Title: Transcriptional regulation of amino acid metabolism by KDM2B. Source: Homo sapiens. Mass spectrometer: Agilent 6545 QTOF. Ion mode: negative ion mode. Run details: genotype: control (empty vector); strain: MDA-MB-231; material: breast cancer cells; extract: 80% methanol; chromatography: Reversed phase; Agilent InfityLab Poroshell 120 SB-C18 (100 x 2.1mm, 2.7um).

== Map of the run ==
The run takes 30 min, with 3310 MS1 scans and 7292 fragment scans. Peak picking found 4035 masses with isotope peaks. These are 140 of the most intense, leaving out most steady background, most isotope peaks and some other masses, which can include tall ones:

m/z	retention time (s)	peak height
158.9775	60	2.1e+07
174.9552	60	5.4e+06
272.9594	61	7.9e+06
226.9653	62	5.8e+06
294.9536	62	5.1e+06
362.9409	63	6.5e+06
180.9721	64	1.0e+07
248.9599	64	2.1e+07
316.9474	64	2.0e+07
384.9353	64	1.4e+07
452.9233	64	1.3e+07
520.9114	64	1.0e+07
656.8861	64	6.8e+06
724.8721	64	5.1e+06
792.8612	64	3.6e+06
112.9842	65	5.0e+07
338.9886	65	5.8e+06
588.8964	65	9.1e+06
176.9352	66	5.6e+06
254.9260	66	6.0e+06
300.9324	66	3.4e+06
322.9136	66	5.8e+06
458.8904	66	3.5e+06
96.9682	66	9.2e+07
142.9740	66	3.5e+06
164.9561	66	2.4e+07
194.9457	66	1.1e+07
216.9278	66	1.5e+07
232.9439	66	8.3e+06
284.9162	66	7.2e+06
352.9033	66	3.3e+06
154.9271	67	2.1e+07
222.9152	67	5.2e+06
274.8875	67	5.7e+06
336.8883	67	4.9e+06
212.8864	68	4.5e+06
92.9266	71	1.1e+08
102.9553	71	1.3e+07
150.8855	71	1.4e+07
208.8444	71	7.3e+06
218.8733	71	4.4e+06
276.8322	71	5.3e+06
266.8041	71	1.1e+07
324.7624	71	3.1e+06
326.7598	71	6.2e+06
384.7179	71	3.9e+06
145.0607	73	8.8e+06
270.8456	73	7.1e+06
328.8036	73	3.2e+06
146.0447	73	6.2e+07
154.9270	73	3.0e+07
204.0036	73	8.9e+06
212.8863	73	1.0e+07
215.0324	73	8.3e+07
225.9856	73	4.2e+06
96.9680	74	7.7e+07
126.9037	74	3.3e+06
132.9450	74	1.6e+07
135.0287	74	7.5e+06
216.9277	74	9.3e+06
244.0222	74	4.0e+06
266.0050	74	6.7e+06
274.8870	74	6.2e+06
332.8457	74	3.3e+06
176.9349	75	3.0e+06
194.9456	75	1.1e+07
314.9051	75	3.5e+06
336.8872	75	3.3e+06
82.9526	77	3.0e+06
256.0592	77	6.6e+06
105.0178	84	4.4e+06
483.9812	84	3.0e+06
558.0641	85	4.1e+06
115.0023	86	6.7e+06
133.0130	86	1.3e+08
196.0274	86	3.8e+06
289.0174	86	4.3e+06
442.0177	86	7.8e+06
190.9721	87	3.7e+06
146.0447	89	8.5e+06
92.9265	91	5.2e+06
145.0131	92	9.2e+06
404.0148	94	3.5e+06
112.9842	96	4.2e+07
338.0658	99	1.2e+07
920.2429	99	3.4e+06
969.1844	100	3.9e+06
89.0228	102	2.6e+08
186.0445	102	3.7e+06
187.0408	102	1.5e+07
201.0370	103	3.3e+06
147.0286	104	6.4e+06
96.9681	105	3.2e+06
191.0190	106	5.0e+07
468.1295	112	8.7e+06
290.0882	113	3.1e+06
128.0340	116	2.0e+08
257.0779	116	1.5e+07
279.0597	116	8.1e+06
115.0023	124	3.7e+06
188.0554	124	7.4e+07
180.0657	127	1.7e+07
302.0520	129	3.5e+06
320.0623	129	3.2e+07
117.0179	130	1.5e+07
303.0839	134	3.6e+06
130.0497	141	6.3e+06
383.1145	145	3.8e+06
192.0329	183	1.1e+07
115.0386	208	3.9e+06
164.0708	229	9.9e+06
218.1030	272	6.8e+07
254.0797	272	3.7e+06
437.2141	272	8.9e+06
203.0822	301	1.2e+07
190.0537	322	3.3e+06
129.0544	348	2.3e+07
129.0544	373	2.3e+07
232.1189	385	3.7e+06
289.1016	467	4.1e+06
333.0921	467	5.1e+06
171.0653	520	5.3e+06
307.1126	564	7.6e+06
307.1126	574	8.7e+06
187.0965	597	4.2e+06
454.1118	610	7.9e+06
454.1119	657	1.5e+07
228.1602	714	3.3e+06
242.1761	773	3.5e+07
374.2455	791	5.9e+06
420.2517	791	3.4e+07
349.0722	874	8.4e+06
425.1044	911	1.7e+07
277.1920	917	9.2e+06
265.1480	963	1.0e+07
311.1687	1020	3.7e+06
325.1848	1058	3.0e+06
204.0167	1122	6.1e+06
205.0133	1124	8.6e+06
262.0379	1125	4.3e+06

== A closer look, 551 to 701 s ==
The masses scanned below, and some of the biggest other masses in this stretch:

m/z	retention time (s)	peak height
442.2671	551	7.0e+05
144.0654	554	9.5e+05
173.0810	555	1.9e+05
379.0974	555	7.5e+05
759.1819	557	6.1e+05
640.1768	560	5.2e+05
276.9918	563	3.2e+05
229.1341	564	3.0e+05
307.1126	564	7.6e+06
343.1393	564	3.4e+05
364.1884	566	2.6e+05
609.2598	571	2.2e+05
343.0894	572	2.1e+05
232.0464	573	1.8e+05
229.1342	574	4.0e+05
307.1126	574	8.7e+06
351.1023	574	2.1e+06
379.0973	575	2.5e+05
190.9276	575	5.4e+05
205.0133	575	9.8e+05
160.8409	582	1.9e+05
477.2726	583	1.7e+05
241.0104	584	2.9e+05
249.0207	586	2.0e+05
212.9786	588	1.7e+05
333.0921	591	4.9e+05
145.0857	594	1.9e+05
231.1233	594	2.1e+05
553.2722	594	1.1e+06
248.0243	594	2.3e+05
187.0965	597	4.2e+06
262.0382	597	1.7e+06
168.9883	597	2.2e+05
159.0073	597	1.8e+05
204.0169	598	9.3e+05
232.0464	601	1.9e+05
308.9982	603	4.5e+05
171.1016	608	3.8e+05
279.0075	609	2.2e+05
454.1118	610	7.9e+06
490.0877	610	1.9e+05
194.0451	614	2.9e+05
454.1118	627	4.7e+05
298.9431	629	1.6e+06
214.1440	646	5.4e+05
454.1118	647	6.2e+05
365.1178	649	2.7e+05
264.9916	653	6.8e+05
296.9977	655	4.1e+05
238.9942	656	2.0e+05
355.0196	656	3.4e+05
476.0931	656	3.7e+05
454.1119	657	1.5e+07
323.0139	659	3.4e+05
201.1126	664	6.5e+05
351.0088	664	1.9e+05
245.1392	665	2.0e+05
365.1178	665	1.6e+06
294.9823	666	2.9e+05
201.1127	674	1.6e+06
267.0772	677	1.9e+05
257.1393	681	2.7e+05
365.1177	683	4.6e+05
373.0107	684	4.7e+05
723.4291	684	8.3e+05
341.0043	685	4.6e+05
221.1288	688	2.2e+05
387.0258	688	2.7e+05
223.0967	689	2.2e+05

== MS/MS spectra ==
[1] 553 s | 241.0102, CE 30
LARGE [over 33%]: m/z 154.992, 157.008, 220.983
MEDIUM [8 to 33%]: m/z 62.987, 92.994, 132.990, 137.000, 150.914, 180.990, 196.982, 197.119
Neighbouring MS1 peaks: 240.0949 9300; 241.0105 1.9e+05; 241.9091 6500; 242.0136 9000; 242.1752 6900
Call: Composition C6H4F7O2-; not identified further. This scan alone may not settle the call. (p = 0.92).
Peaks:
- 196.982 C4F7O-
- 157.008 C5H2F5-
- 137.000 C5HF4-
- 132.990 C2HF4O2-
- 62.987 CFO2-

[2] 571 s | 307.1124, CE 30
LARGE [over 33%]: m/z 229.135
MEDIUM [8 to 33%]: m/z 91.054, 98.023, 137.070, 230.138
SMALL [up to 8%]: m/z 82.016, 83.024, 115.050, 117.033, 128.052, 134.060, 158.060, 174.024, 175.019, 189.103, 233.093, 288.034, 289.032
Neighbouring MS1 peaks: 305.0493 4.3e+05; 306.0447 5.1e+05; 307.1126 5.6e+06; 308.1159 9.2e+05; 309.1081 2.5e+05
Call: Composition C15H19N2O3S-; not identified further. This scan alone may not settle the call.

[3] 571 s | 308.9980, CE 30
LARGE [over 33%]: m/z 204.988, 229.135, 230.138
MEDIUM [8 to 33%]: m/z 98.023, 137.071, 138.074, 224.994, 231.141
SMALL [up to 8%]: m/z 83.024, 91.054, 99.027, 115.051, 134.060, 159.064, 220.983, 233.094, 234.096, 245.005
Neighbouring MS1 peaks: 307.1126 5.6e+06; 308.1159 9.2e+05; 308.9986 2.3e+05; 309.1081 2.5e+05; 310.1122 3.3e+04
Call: Best ion formula, uncertain: C7H5F7NaO4-. This ion alone may not settle the call. Much of the strong signal is not assigned to this ion. The spectrum may be mixed.

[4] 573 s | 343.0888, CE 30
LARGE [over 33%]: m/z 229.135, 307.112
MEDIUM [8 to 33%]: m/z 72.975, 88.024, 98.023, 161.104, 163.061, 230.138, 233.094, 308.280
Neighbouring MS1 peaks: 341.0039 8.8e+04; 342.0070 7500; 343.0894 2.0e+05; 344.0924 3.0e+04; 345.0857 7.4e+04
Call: Best ion formula, uncertain: C15H20ClN2O3S-. This ion alone may not settle the call.

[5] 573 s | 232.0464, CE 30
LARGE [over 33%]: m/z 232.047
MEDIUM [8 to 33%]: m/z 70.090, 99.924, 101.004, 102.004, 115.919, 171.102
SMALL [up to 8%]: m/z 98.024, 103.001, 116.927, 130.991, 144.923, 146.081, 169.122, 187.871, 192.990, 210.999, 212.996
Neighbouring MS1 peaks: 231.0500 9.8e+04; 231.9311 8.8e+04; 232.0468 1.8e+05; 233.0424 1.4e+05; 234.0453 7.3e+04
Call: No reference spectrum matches. No formula scored well.

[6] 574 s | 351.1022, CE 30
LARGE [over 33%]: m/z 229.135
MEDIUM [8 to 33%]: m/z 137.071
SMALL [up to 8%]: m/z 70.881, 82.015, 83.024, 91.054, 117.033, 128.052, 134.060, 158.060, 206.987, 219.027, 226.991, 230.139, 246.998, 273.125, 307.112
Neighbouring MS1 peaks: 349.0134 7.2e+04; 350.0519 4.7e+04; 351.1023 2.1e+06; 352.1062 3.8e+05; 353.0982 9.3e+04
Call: Likely formula C16H20N2O5S ([M-H]-, ion C16H19N2O5S-).

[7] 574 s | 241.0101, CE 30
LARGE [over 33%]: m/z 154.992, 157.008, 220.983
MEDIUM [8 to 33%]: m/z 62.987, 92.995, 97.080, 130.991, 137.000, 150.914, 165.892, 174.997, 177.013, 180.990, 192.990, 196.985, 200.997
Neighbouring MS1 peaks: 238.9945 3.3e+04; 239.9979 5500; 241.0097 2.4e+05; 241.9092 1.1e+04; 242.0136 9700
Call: Best ion formula, uncertain: C6H4F7O2-.

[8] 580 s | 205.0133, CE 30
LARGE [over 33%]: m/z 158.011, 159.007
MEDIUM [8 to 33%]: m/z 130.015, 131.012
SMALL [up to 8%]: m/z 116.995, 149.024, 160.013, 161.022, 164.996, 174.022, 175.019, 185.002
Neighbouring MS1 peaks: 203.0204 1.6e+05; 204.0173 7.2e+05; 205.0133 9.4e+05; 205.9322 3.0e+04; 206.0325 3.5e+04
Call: Best ion formula, uncertain: C10H5O5-. This ion alone may not settle the call.

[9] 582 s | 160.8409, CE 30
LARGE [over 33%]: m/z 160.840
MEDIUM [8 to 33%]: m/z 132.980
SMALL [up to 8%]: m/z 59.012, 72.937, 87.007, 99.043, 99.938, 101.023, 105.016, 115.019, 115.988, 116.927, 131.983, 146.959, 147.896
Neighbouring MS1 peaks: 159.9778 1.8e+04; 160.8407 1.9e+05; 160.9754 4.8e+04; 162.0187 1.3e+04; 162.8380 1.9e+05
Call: Likely inorganic or metal-containing ion. This scan alone may not settle the call. (p = 0.78)

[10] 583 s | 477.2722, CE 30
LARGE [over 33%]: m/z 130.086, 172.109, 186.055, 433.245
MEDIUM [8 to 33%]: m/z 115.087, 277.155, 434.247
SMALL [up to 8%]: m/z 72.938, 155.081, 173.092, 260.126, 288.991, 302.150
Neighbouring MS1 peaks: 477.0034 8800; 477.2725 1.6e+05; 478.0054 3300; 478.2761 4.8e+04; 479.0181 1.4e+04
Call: Likely formula C24H38N4O6 ([M-H]-, ion C24H37N4O6-). (p = 0.98). Class: Polypeptides.
Possible structures for C24H38N4O6 [M-H]- (probability):
- CC(C)CC(NC(=O)C(Cc1ccccc1)NC(=O)C(NC(=O)C(N)C(C)C)C(C)O)C(=O)O (in silico), p=0.05
- CCC(C)C(NC(=O)C(Cc1ccccc1)NC(=O)C(NC(=O)C(N)C(C)C)C(C)O)C(=O)O (in silico), p=0.05
- something else, p=0.90
Peaks:
- 277.155 C15H21N2O3-
- 186.055 C11H8NO2-
- 173.092 C7H13N2O3-
- 172.109 C7H14N3O2-
- 130.086 C6H12NO2-
- 115.087 C5H11N2O-

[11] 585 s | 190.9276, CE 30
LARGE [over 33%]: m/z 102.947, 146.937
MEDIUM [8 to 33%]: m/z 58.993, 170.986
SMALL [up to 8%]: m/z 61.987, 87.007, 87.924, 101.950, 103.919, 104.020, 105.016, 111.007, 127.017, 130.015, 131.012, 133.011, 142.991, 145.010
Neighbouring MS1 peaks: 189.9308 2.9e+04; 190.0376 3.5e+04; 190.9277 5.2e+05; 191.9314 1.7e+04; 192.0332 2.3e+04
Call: Likely inorganic or metal-containing ion. (p = 0.80)

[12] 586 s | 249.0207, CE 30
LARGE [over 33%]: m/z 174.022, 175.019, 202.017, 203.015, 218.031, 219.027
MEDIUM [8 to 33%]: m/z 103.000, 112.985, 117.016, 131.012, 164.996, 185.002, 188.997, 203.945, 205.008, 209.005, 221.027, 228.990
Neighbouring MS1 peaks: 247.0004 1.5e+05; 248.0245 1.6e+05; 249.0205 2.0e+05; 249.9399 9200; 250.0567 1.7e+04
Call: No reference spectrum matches. No formula scored well. Losses from the precursor: CH2O2 to 203.015, CH2O2 + H2O to 185.002, C2H2O3 to 175.019.

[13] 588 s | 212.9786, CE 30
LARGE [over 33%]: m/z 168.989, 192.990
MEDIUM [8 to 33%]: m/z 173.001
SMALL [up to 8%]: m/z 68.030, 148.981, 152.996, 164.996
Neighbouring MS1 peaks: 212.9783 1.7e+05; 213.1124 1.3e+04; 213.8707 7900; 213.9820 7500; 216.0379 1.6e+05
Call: Composition C4F7O2-; not identified further. Much of the strong signal is not assigned to this ion.

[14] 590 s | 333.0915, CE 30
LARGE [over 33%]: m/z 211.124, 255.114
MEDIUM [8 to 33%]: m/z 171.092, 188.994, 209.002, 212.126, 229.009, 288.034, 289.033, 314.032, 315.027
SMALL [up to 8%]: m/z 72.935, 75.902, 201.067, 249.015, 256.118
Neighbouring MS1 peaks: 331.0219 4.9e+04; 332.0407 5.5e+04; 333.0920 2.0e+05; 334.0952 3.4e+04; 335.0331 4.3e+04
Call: Best ion formula, uncertain: C16H17N2O4S-. The call may need more than this one scan.

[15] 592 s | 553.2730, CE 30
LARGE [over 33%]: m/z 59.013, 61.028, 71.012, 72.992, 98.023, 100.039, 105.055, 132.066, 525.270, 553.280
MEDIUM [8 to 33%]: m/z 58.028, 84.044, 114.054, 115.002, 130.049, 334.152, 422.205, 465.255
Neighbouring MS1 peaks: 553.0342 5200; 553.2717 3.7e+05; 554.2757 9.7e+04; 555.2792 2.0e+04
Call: [M-H]- of C22H42N4O12; best candidate, uncertain: [N-]=[N+]=NCCOCCOCCOCCOCCOCCOCCOCCOCCNC(=O)COCC(=O)O. (p = 0.64).
Possible structures for C22H42N4O12 [M-H]- (probability):
- [N-]=[N+]=NCCOCCOCCOCCOCCOCCOCCOCCOCCNC(=O)COCC(=O)O, p=0.64
- something else, p=0.36
Peaks:
- 132.066 C5H10NO3-
- 130.049 C5H8NO3-
- 105.055 C4H9O3-
- 100.039 C4H6NO2-
- 84.044 C4H6NO-
- 72.992 C2HO3-
- 61.028 C2H5O2-
- 59.013 C2H3O2-

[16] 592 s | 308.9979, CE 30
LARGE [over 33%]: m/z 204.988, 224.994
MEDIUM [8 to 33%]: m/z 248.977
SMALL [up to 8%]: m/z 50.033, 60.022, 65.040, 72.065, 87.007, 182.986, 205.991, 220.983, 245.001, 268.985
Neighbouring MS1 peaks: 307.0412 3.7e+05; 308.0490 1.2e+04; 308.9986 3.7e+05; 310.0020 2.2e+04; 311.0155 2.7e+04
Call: Likely formula C6H5F7O2 ([M-H+HCOONa]-, ion C7H5F7NaO4-). This ion alone may not settle the call. (p = 0.81).
Peaks:
- 248.977 C7F7O2-
- 224.994 C6H3F5NaO2-
- 182.986 C6F5O-

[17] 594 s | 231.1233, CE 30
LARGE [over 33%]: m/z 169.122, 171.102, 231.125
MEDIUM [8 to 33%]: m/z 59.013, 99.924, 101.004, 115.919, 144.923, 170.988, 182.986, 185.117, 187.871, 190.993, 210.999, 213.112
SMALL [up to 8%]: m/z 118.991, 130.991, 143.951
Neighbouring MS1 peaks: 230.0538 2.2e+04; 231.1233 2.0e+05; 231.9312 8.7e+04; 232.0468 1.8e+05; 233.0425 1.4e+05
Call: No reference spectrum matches. No formula scored well. Losses from the precursor: H2O to 213.112, CH2O2 to 185.117.

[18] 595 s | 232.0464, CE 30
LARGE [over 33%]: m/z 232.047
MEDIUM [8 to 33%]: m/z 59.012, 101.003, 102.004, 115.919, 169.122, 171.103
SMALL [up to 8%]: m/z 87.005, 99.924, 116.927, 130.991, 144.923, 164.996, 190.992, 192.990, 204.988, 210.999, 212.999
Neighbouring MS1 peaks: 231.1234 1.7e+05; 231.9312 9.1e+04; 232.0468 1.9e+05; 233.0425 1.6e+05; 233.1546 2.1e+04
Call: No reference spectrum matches. No formula scored well.

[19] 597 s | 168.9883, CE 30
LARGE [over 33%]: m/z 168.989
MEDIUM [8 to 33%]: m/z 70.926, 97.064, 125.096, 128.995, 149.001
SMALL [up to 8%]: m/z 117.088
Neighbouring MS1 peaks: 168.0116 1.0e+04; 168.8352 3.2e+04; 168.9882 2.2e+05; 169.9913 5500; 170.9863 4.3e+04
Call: Likely inorganic or metal-containing ion. This scan alone may not settle the call. (p = 0.78)

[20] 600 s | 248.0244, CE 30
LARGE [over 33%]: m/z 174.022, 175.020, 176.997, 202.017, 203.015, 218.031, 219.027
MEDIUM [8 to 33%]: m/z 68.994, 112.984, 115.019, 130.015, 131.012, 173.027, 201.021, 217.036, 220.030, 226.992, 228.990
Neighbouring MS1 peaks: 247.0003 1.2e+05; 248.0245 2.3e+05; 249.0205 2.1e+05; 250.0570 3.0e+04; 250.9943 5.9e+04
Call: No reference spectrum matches. No formula scored well. Losses from the precursor: CH2O2 to 202.017, C2H2O3 to 174.022.

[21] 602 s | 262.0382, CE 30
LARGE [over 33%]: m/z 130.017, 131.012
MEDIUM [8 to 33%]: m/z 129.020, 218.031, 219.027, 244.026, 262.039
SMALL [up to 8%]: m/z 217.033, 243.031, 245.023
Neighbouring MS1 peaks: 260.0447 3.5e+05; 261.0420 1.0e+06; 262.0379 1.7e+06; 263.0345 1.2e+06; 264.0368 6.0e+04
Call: Likely metal adduct ion. (p = 0.60)

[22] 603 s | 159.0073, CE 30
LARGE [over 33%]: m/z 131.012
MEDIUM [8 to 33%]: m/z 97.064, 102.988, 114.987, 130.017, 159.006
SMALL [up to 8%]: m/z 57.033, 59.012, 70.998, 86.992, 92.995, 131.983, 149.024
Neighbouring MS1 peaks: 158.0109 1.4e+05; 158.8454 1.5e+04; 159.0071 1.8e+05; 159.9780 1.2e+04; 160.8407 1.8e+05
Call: Likely formula C9H4O3 ([M-H]-, ion C9H3O3-). (p = 0.84)

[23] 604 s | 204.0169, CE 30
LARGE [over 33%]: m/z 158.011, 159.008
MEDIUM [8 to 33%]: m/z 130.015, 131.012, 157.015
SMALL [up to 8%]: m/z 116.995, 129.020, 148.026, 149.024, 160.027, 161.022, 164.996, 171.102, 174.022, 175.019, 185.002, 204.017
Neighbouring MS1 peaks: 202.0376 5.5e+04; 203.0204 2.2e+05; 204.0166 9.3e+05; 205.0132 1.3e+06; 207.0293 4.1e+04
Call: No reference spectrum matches. No formula scored well. Losses from the precursor: CH2O2 to 158.011, C2H2O3 to 130.015.

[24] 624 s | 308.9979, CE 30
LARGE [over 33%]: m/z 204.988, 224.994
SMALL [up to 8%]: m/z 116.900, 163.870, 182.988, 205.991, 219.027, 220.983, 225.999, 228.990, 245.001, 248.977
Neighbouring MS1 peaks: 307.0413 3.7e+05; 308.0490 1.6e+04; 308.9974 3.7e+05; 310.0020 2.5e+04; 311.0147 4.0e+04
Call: Likely formula C6H5F7O2 ([M-H+HCOONa]-, ion C7H5F7NaO4-). This ion alone may not settle the call. (p = 0.82).
Peaks:
- 248.977 C7F7O2-
- 224.994 C6H3F5NaO2-

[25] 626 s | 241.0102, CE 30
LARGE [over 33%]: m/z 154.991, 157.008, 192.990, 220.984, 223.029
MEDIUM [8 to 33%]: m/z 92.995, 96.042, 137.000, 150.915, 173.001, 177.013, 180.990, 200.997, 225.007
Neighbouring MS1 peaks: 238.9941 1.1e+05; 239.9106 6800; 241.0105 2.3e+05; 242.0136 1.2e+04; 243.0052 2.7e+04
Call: Composition C6H4F7O2-; not identified further. This scan alone may not settle the call.

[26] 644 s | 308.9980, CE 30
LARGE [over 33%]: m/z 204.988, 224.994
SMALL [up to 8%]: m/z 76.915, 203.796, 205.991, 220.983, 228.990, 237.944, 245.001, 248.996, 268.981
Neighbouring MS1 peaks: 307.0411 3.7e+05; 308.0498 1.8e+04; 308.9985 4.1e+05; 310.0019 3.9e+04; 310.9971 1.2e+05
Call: Best ion formula, uncertain: C7H5F7NaO4-. This ion alone may not settle the call. (p = 0.74).
Peaks:
- 224.994 C6H3F5NaO2-

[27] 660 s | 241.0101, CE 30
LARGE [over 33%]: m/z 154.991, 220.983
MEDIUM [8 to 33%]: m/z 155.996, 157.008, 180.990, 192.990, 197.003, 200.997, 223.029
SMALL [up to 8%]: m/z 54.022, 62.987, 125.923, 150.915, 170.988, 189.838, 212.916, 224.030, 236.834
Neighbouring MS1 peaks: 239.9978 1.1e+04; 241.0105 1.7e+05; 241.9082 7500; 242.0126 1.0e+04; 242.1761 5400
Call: Best ion formula, uncertain: C6H4F7O2-.

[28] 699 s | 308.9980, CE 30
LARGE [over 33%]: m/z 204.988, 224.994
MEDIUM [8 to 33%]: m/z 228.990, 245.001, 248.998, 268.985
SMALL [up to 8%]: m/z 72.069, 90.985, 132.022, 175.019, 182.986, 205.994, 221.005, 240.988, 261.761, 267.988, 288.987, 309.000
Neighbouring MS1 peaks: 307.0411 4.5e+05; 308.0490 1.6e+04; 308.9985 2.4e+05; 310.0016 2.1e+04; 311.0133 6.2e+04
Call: Best ion formula, uncertain: C7H5F7NaO4-. This ion alone may not settle the call. (p = 0.71).
Peaks:
- 224.994 C6H3F5NaO2-
- 182.986 C6F5O-

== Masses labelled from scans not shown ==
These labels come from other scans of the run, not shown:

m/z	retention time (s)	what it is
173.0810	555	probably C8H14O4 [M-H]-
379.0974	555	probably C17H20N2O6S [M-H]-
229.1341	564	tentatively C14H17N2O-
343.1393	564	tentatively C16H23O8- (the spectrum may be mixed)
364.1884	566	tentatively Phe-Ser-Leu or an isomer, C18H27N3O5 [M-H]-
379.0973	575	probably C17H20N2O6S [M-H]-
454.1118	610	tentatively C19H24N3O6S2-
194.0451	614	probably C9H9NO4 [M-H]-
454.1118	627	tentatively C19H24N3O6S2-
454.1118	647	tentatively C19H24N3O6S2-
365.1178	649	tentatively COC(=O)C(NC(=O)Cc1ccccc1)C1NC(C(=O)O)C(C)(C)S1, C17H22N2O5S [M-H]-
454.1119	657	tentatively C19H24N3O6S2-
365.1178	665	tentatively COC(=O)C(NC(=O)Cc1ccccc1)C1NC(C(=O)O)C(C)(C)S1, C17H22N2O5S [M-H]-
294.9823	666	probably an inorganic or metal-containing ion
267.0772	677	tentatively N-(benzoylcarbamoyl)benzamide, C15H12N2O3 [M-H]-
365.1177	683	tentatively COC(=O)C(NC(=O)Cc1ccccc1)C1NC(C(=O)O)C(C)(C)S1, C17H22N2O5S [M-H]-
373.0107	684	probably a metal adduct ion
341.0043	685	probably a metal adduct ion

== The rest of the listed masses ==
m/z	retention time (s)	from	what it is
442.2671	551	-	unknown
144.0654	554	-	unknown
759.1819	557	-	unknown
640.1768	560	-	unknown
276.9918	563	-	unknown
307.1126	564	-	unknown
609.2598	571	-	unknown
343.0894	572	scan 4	tentatively C15H20ClN2O3S-
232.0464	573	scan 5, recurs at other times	unknown (perhaps background, or a peak's tail)
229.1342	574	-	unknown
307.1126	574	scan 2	probably C15H19N2O3S-
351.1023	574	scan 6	probably C16H20N2O5S [M-H]-
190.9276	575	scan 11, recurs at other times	probably an inorganic or metal-containing ion (perhaps background, or a peak's tail)
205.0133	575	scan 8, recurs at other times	tentatively C10H5O5- (perhaps background, or a peak's tail)
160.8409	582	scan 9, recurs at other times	probably an inorganic or metal-containing ion (perhaps background, or a peak's tail)
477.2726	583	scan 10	probably C24H38N4O6 [M-H]-
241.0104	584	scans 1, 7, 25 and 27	probably C6H4F7O2-
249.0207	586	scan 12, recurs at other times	unknown (perhaps background, or a peak's tail)
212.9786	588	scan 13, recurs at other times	probably C4F7O2- (the spectrum may be mixed) (perhaps background, or a peak's tail)
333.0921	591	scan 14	tentatively C16H17N2O4S-
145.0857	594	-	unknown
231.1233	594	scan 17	unknown
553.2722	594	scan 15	tentatively [N-]=[N+]=NCCOCCOCCOCCOCCOCCOCCOCCOCCNC(=O)COCC(=O)O, C22H42N4O12 [M-H]-, usually a lab contaminant
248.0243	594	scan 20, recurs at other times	unknown (perhaps background, or a peak's tail)
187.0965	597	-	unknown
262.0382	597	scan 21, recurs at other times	probably a metal adduct ion (perhaps background, or a peak's tail)
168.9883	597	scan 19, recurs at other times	probably an inorganic or metal-containing ion (perhaps background, or a peak's tail)
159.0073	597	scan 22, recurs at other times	probably C9H4O3 [M-H]- (perhaps background, or a peak's tail)
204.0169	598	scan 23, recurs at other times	unknown (perhaps background, or a peak's tail)
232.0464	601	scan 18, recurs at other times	unknown (perhaps background, or a peak's tail)
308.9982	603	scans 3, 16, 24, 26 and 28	probably C6H5F7O2 [M-H+HCOONa]-
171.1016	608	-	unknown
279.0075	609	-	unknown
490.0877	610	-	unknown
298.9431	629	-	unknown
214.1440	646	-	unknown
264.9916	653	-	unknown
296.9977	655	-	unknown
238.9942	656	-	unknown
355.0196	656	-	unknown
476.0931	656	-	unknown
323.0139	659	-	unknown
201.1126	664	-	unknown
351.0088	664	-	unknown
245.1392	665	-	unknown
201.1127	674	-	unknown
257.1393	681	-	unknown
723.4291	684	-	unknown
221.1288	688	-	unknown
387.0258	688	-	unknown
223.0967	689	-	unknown